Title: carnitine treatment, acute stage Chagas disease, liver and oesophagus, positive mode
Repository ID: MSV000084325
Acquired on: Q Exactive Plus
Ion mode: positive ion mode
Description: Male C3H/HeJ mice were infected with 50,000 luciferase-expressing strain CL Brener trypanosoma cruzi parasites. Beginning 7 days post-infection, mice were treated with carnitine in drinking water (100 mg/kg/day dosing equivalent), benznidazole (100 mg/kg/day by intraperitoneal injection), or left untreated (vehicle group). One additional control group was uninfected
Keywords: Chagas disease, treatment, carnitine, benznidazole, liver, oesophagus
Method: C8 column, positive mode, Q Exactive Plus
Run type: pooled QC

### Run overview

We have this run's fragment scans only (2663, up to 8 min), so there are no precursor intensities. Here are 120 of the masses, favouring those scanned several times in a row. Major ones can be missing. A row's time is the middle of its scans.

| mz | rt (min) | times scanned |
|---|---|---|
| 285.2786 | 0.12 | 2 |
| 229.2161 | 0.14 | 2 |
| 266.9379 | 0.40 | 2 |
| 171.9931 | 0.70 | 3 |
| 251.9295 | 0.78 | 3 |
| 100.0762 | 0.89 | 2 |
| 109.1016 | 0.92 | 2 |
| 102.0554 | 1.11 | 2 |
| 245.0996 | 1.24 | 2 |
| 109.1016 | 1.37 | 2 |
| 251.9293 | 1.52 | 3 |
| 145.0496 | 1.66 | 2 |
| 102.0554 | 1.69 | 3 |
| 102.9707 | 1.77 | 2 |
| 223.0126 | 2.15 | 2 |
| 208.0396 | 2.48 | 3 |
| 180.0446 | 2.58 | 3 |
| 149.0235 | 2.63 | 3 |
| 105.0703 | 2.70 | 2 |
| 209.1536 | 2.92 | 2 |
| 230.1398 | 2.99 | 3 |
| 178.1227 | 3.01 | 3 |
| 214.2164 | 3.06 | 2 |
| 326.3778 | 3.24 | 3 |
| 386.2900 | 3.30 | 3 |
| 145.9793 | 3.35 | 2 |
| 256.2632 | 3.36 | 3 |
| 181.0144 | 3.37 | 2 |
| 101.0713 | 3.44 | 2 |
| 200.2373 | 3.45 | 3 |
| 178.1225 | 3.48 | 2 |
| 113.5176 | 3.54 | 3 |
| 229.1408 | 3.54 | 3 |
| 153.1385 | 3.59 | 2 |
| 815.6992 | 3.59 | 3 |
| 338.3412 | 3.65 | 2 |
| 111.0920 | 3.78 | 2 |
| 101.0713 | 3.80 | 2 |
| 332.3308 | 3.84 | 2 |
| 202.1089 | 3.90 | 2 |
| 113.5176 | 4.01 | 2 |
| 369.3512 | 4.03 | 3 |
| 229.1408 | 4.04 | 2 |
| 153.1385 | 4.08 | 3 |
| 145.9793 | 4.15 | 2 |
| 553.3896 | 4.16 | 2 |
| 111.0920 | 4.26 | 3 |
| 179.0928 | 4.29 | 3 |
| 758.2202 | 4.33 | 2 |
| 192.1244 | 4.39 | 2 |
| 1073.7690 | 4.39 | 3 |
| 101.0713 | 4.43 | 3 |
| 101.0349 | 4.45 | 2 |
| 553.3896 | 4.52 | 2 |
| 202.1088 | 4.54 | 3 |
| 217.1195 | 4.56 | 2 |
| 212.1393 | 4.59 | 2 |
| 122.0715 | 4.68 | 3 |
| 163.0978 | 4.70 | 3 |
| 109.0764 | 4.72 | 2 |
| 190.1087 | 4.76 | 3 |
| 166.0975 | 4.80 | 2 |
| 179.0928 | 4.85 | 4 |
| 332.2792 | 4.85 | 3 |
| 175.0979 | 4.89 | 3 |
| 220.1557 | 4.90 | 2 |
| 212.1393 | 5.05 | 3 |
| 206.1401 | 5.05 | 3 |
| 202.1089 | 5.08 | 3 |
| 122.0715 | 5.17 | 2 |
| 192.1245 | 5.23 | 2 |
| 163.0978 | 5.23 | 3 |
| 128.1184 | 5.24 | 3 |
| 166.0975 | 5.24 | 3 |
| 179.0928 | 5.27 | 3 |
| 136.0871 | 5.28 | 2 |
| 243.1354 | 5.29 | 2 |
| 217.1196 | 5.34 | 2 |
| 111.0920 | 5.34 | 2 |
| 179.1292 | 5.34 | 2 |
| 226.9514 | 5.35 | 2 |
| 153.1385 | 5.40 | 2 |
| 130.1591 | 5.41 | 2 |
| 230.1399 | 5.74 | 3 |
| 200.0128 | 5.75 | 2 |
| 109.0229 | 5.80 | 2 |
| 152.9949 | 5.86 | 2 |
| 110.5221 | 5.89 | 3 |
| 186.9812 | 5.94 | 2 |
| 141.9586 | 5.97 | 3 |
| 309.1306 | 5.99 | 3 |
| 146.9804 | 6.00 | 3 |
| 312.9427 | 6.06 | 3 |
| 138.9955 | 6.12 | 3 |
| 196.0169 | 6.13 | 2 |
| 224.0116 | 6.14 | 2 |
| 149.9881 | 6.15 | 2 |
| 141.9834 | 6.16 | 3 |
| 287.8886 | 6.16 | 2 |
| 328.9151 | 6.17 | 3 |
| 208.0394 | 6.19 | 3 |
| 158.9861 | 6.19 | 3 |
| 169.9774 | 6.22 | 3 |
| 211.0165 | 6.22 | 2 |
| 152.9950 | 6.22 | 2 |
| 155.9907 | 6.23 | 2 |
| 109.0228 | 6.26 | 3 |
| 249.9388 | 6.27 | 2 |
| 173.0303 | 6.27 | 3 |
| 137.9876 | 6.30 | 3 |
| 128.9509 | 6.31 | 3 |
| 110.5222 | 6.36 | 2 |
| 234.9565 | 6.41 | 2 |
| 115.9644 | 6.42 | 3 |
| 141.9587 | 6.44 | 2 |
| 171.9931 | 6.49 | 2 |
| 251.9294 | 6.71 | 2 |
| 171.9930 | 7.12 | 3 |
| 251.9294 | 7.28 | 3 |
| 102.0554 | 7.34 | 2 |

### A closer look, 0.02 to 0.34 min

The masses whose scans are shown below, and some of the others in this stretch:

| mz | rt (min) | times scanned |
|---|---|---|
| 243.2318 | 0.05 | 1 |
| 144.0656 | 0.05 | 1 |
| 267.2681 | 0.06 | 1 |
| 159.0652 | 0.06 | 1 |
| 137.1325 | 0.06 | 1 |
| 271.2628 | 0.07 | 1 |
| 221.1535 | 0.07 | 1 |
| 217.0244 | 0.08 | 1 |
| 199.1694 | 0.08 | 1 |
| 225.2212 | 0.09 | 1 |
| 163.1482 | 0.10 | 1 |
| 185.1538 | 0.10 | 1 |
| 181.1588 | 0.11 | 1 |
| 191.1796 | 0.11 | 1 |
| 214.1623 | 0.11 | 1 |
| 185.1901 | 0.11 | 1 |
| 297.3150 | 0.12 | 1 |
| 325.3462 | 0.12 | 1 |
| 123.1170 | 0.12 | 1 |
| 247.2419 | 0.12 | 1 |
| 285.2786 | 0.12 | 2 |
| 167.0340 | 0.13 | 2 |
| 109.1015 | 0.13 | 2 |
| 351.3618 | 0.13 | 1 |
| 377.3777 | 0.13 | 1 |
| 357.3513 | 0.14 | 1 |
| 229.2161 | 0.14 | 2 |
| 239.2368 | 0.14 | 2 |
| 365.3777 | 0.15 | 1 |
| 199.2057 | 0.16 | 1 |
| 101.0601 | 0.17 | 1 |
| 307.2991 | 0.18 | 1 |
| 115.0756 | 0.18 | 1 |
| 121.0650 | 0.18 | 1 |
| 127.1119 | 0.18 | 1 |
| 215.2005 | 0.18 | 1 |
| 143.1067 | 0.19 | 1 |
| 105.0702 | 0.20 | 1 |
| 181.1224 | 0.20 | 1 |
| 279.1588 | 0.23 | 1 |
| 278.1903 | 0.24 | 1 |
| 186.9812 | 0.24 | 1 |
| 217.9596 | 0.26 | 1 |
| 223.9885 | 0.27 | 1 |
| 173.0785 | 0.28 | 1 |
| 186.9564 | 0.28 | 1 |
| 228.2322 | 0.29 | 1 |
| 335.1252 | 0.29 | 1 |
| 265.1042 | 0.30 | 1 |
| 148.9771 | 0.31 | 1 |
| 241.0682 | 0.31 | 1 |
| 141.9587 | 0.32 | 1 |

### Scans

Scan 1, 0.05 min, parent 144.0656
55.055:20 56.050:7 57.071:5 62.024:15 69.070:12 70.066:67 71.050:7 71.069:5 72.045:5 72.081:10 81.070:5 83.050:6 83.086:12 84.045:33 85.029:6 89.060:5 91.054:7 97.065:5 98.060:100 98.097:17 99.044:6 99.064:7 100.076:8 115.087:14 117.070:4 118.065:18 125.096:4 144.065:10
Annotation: The ion is C6H10NO3+. (p = 0.96).
Peaks:
144.065 = precursor
100.076 = C5H10NO+ loss of CO2
99.044 = C5H7O2+ loss of CH3NO
98.060 = C5H8NO+ loss of CH2O2
89.060 = C4H9O2+ loss of C2HNO
85.029 = C4H5O2+ loss of C2H5NO
84.045 = C4H6NO+ loss of C2H4O2
83.050 = C5H7O+ loss of CH3NO2
72.081 = C4H10N+ loss of C2O3
72.045 = C3H6NO+ loss of C3H4O2
71.050 = C4H7O+ loss of C2H3NO2
70.066 = C4H8N+ loss of C2H2O3
69.070 = C5H9+ loss of CHNO3
62.024 = CH4NO2+ loss of C5H6O
57.071 = C4H9+ loss of C2HNO3
56.050 = C3H6N+ loss of C3H4O3
55.055 = C4H7+ loss of C2H3NO3

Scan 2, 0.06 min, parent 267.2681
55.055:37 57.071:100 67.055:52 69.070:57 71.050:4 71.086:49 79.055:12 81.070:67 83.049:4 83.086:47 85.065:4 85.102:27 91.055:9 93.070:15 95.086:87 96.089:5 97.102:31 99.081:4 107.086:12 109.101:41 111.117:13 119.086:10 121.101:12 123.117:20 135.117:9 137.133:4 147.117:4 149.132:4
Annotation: The ion is C18H35O+. (p = 1.00).
Peaks:
135.117 = C10H15+
123.117 = C9H15+ loss of C9H20O
121.101 = C9H13+
111.117 = C8H15+ loss of C10H20O
109.101 = C8H13+ loss of C10H22O
107.086 = C8H11+
99.081 = C6H11O+ loss of C12H24
97.102 = C7H13+ loss of C11H22O
95.086 = C7H11+ loss of C11H24O
93.070 = C7H9+
85.102 = C6H13+ loss of C12H22O
85.065 = C5H9O+ loss of C13H26
83.086 = C6H11+ loss of C12H24O
83.049 = C5H7O+ loss of C13H28
81.070 = C6H9+ loss of C12H26O
79.055 = C6H7+
71.086 = C5H11+ loss of C13H24O
71.050 = C4H7O+ loss of C14H28
69.070 = C5H9+ loss of C13H26O
67.055 = C5H7+
57.071 = C4H9+
55.055 = C4H7+

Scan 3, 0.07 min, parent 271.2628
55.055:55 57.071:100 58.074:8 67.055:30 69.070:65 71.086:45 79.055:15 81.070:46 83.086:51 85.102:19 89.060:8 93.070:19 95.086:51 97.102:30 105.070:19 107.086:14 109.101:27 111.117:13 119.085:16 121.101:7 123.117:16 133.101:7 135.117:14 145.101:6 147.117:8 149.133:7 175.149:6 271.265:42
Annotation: Ion C17H35O2+, likely [M+H]+ of C17H34O2; structure open. (p = 0.94). Likely class: Fatty Acyls.
Candidates for C17H34O2 [M+H]+, with the chance of each:
Methyl hexadecanoate, CCCCCCCCCCCCCCCC(=O)OC: 20%
not listed: 80%
Peaks:
271.265 = precursor
149.133 = C11H17+
135.117 = C10H15+
123.117 = C9H15+
121.101 = C9H13+
111.117 = C8H15+ loss of C9H20O2
109.101 = C8H13+
107.086 = C8H11+
97.102 = C7H13+ loss of C10H22O2
95.086 = C7H11+
93.070 = C7H9+
85.102 = C6H13+ loss of C11H22O2
83.086 = C6H11+ loss of C11H24O2
81.070 = C6H9+
79.055 = C6H7+
71.086 = C5H11+
69.070 = C5H9+
67.055 = C5H7+
57.071 = C4H9+
55.055 = C4H7+

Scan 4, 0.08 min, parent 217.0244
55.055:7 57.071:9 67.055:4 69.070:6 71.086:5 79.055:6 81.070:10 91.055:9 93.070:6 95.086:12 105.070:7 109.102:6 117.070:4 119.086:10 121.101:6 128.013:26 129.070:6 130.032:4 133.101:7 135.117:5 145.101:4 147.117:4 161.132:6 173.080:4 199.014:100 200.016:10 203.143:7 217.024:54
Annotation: Mass differences fit H2O to 199.014. By mass alone: 91.055 C7H7+.

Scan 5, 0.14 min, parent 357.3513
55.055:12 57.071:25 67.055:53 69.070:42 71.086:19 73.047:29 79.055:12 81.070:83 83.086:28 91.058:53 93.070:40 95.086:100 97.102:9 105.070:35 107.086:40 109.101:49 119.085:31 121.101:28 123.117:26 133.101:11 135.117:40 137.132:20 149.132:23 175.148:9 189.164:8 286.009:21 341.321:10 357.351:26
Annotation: Tentative composition C26H45+. (p = 0.76).
Peaks:
357.351 = precursor
341.321 = C25H41+ loss of CH4
189.164 = C14H21+ loss of C12H24
175.148 = C13H19+ loss of C13H26
149.132 = C11H17+
137.132 = C10H17+
135.117 = C10H15+
133.101 = C10H13+
123.117 = C9H15+
121.101 = C9H13+
119.085 = C9H11+
109.101 = C8H13+
107.086 = C8H11+
105.070 = C8H9+
97.102 = C7H13+
95.086 = C7H11+
93.070 = C7H9+
83.086 = C6H11+
81.070 = C6H9+
79.055 = C6H7+
71.086 = C5H11+
69.070 = C5H9+
67.055 = C5H7+
57.071 = C4H9+
55.055 = C4H7+

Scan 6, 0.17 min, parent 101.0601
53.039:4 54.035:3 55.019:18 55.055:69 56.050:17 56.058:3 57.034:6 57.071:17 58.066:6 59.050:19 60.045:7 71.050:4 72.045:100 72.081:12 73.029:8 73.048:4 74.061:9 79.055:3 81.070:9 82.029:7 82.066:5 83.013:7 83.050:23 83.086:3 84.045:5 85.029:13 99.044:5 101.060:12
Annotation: Ion C5H9O2+, likely [M+H]+ of C5H8O2; structure open. (p = 0.91).
Candidates for C5H8O2 [M+H]+, with the chance of each:
5-valerolactone, O=C1CCCCO1: 13%
2(3H)-Furanone, dihydro-3-methyl-, (R)-, CC1CCOC1=O: 6%
Gamma-Valerolactone, CC1CCC(=O)O1: 4%
not listed: 77%
Peaks:
101.060 = precursor
85.029 = C4H5O2+ loss of CH4
83.050 = C5H7O+ loss of H2O
73.029 = C3H5O2+ loss of C2H4
59.050 = C3H7O+ loss of C2H2O
57.071 = C4H9+ loss of CO2
57.034 = C3H5O+ loss of C2H4O
55.055 = C4H7+ loss of CH2O2
55.019 = C3H3O+ loss of C2H6O

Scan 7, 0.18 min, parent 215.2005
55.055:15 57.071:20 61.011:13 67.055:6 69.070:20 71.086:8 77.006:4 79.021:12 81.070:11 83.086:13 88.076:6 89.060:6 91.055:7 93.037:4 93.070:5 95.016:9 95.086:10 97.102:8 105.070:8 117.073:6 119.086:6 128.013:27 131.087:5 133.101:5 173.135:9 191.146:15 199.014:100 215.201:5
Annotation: Ion C13H27O2+, likely [M+H]+ of C13H26O2; structure open. Much of the strong signal is not assigned to this ion.

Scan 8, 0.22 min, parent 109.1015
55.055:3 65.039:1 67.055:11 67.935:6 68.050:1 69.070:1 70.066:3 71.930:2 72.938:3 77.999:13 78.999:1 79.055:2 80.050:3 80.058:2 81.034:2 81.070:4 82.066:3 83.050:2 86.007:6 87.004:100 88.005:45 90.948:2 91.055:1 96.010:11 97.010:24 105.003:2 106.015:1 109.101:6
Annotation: The ion is C8H13+. This scan alone may not settle the call. Much of the strong signal is not assigned to this ion.

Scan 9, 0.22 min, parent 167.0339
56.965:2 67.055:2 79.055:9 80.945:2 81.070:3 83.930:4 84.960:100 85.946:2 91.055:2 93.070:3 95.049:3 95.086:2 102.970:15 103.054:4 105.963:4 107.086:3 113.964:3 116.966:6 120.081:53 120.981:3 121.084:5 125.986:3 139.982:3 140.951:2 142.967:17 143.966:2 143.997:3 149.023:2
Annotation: Likely inorganic or metal-containing ion. (p = 0.80)

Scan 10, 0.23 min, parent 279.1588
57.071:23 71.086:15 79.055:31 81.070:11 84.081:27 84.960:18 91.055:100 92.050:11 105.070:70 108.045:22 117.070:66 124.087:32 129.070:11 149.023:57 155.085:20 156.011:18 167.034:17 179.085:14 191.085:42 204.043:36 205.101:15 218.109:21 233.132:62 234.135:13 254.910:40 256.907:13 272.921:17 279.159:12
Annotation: By mass alone: 129.070 C10H9+, 124.087 C6H10N3+, 117.070 C9H9+, 105.070 C8H9+, 92.050 C6H6N+, 91.055 C7H7+, 84.081 C5H10N+, 81.070 C6H9+, 79.055 C6H7+, 71.086 C5H11+, 57.071 C4H9+.

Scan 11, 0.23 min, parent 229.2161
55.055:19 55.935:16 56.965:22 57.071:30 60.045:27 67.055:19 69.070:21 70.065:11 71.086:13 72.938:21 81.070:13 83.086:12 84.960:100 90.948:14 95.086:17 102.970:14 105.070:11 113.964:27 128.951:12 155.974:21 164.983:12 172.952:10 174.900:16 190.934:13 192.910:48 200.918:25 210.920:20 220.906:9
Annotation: By mass alone: 83.086 C6H11+, 71.086 C5H11+, 69.070 C5H9+, 57.071 C4H9+, 55.055 C4H7+.

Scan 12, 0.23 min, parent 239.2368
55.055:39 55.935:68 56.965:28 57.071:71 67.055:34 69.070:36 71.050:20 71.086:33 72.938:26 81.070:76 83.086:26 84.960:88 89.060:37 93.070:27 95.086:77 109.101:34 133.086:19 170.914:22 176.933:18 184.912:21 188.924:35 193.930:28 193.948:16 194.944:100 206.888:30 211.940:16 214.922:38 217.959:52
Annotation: Ion C16H31O+, likely [M+H]+ of C16H30O; structure open. Much of the strong signal is not assigned to this ion.

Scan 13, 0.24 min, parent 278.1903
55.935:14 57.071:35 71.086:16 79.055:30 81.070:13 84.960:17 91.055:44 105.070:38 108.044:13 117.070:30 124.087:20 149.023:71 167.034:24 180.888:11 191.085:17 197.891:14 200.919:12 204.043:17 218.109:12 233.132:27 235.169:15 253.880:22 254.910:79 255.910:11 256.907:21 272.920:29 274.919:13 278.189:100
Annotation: The ion is C20H24N+. Much of the strong signal is not assigned to this ion.

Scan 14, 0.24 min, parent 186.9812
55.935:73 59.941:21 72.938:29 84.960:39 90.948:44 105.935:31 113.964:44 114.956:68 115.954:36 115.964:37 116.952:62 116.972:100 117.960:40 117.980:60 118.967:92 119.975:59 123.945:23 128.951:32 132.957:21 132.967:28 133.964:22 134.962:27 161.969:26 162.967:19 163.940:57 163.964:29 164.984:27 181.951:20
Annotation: Likely inorganic or metal-containing ion. (p = 0.80)

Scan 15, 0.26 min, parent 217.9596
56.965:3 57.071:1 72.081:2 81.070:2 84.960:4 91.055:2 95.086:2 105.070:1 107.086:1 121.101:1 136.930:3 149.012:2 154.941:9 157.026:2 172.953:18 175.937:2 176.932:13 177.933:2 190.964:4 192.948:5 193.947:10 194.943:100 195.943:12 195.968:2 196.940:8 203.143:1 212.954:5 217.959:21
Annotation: Likely inorganic or metal-containing ion. (p = 0.80)

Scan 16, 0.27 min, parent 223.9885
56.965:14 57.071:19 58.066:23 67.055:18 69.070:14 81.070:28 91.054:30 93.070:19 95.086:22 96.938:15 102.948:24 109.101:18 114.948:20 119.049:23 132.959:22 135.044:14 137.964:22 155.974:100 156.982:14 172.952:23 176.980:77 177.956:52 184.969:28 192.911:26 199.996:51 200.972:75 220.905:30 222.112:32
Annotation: Likely inorganic or metal-containing ion. This scan alone may not settle the call. (p = 0.78)

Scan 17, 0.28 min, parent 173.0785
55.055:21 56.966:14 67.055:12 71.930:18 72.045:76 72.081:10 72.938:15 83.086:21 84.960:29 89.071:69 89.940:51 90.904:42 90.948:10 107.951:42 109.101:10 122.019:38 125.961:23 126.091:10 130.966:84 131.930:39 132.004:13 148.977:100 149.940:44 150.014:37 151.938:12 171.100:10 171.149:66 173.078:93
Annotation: Likely inorganic or metal-containing ion. This scan alone may not settle the call. (p = 0.78)

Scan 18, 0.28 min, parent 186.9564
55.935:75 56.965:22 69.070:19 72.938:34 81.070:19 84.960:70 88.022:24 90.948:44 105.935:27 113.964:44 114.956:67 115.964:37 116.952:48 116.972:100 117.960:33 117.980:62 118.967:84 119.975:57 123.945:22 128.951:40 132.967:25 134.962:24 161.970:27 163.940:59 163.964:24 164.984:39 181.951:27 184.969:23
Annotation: Likely inorganic or metal-containing ion. (p = 0.80)

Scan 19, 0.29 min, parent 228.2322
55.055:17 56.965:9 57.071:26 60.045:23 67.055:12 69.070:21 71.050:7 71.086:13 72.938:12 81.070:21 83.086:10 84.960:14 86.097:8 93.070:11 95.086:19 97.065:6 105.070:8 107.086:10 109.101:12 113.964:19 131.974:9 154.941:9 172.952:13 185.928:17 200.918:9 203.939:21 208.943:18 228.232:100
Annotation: Ion C14H30NO+, likely [M+H]+ of C14H29NO; structure open. (p = 0.78).
Peaks:
228.232 = precursor
109.101 = C8H13+
107.086 = C8H11+
97.065 = C6H9O+
95.086 = C7H11+
93.070 = C7H9+
86.097 = C5H12N+ loss of C9H18O
83.086 = C6H11+ loss of C8H19NO
81.070 = C6H9+
71.086 = C5H11+ loss of C9H19NO
71.050 = C4H7O+ loss of C10H23N
69.070 = C5H9+ loss of C9H21NO
67.055 = C5H7+
60.045 = C2H6NO+ loss of C12H24
57.071 = C4H9+ loss of C10H21NO
55.055 = C4H7+ loss of C10H23NO

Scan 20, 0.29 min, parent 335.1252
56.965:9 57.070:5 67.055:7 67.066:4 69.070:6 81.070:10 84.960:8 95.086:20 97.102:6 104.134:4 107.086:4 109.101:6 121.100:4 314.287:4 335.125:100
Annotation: Ion C19H20NaO4+, likely [M+Na]+ of C19H20O4; structure open. (p = 0.75).
Peaks:
335.125 = precursor
109.101 = C8H13+
107.086 = C8H11+
97.102 = C7H13+
95.086 = C7H11+
81.070 = C6H9+
69.070 = C5H9+
67.055 = C5H7+
57.070 = C4H9+

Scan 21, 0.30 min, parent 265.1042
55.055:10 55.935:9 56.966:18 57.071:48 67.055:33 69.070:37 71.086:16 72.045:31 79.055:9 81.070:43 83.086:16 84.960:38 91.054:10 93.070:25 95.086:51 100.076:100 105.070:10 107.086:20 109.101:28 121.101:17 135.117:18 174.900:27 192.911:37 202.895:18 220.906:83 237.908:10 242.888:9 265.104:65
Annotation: By mass alone: 135.117 C10H15+, 121.101 C9H13+, 109.101 C8H13+, 107.086 C8H11+, 105.070 C8H9+, 100.076 C5H10NO+, 95.086 C7H11+, 93.070 C7H9+, 91.054 C7H7+, 83.086 C6H11+, 81.070 C6H9+, 79.055 C6H7+, 72.045 C3H6NO+, 71.086 C5H11+, 69.070 C5H9+, 67.055 C5H7+, 57.071 C4H9+, 55.055 C4H7+.

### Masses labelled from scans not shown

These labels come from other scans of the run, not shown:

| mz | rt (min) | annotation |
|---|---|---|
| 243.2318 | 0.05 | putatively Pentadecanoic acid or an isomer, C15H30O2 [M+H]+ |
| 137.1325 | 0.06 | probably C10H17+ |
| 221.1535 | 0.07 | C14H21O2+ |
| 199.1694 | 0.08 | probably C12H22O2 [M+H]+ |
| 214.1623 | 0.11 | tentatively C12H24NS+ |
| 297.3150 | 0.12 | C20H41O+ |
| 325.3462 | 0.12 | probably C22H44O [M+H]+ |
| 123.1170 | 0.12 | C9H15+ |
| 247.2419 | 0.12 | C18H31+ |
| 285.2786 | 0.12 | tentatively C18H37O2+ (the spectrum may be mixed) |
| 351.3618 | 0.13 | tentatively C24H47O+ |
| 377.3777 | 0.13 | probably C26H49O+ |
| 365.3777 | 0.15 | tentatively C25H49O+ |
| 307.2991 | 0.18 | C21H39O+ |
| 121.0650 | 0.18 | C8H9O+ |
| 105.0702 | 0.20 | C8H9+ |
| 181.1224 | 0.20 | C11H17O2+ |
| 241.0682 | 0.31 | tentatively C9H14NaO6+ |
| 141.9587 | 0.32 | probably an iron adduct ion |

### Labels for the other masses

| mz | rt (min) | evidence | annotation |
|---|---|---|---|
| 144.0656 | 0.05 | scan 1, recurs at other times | C6H10NO3+ (perhaps background, or a peak's tail) |
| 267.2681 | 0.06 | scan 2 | C18H35O+ |
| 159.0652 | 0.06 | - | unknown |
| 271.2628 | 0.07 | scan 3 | probably C17H34O2 [M+H]+ |
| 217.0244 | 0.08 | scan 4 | unknown |
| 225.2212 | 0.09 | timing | probably [M+H-H2O]+ of the molecule that gives 243.2318 (putatively Pentadecanoic acid or an isomer) |
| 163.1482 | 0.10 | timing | probably [M+H-2H2O]+ of the molecule that gives 199.1694 (C12H22O2) |
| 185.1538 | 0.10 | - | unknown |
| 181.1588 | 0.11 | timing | probably [M+H-H2O]+ of the molecule that gives 199.1694 (C12H22O2) |
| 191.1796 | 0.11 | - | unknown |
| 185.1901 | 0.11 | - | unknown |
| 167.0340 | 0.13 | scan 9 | probably an inorganic or metal-containing ion |
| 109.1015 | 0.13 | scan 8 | probably C8H13+ (the spectrum may be mixed) |
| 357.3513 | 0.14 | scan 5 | tentatively C26H45+ |
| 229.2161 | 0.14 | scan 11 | unknown |
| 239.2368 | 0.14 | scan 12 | probably C16H30O [M+H]+ (the spectrum may be mixed) |
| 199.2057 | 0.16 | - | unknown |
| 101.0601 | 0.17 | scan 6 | probably C5H8O2 [M+H]+ |
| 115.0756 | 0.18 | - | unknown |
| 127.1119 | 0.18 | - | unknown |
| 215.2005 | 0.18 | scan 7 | probably C13H26O2 [M+H]+ (the spectrum may be mixed) |
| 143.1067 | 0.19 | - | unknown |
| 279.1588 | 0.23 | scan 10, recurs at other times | unknown (perhaps background, or a peak's tail) |
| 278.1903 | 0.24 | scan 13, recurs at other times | probably C20H24N+ (the spectrum may be mixed) (perhaps background, or a peak's tail) |
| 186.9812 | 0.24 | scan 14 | probably an inorganic or metal-containing ion |
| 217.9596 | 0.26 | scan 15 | probably an inorganic or metal-containing ion |
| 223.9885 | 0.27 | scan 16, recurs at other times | probably an inorganic or metal-containing ion (perhaps background, or a peak's tail) |
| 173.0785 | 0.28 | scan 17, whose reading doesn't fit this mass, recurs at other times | unknown (perhaps background, or a peak's tail) |
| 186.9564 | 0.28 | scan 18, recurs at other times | probably an inorganic or metal-containing ion (perhaps background, or a peak's tail) |
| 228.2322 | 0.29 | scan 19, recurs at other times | probably C14H29NO [M+H]+ (perhaps background, or a peak's tail) |
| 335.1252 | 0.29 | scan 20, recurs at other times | probably C19H20O4 [M+Na]+ (perhaps background, or a peak's tail) |
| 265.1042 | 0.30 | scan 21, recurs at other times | unknown (perhaps background, or a peak's tail) |
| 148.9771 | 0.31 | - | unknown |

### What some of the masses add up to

- At 0.05 min, 2 masses probably come from one molecule, putatively Pentadecanoic acid or an isomer (C15H30O2): 243.2318 [M+H]+ and 225.2212 [M+H-H2O]+.
- At 0.08 min, 3 masses probably come from one molecule, C12H22O2: 199.1694 [M+H]+, 181.1588 [M+H-H2O]+ and 163.1482 [M+H-2H2O]+.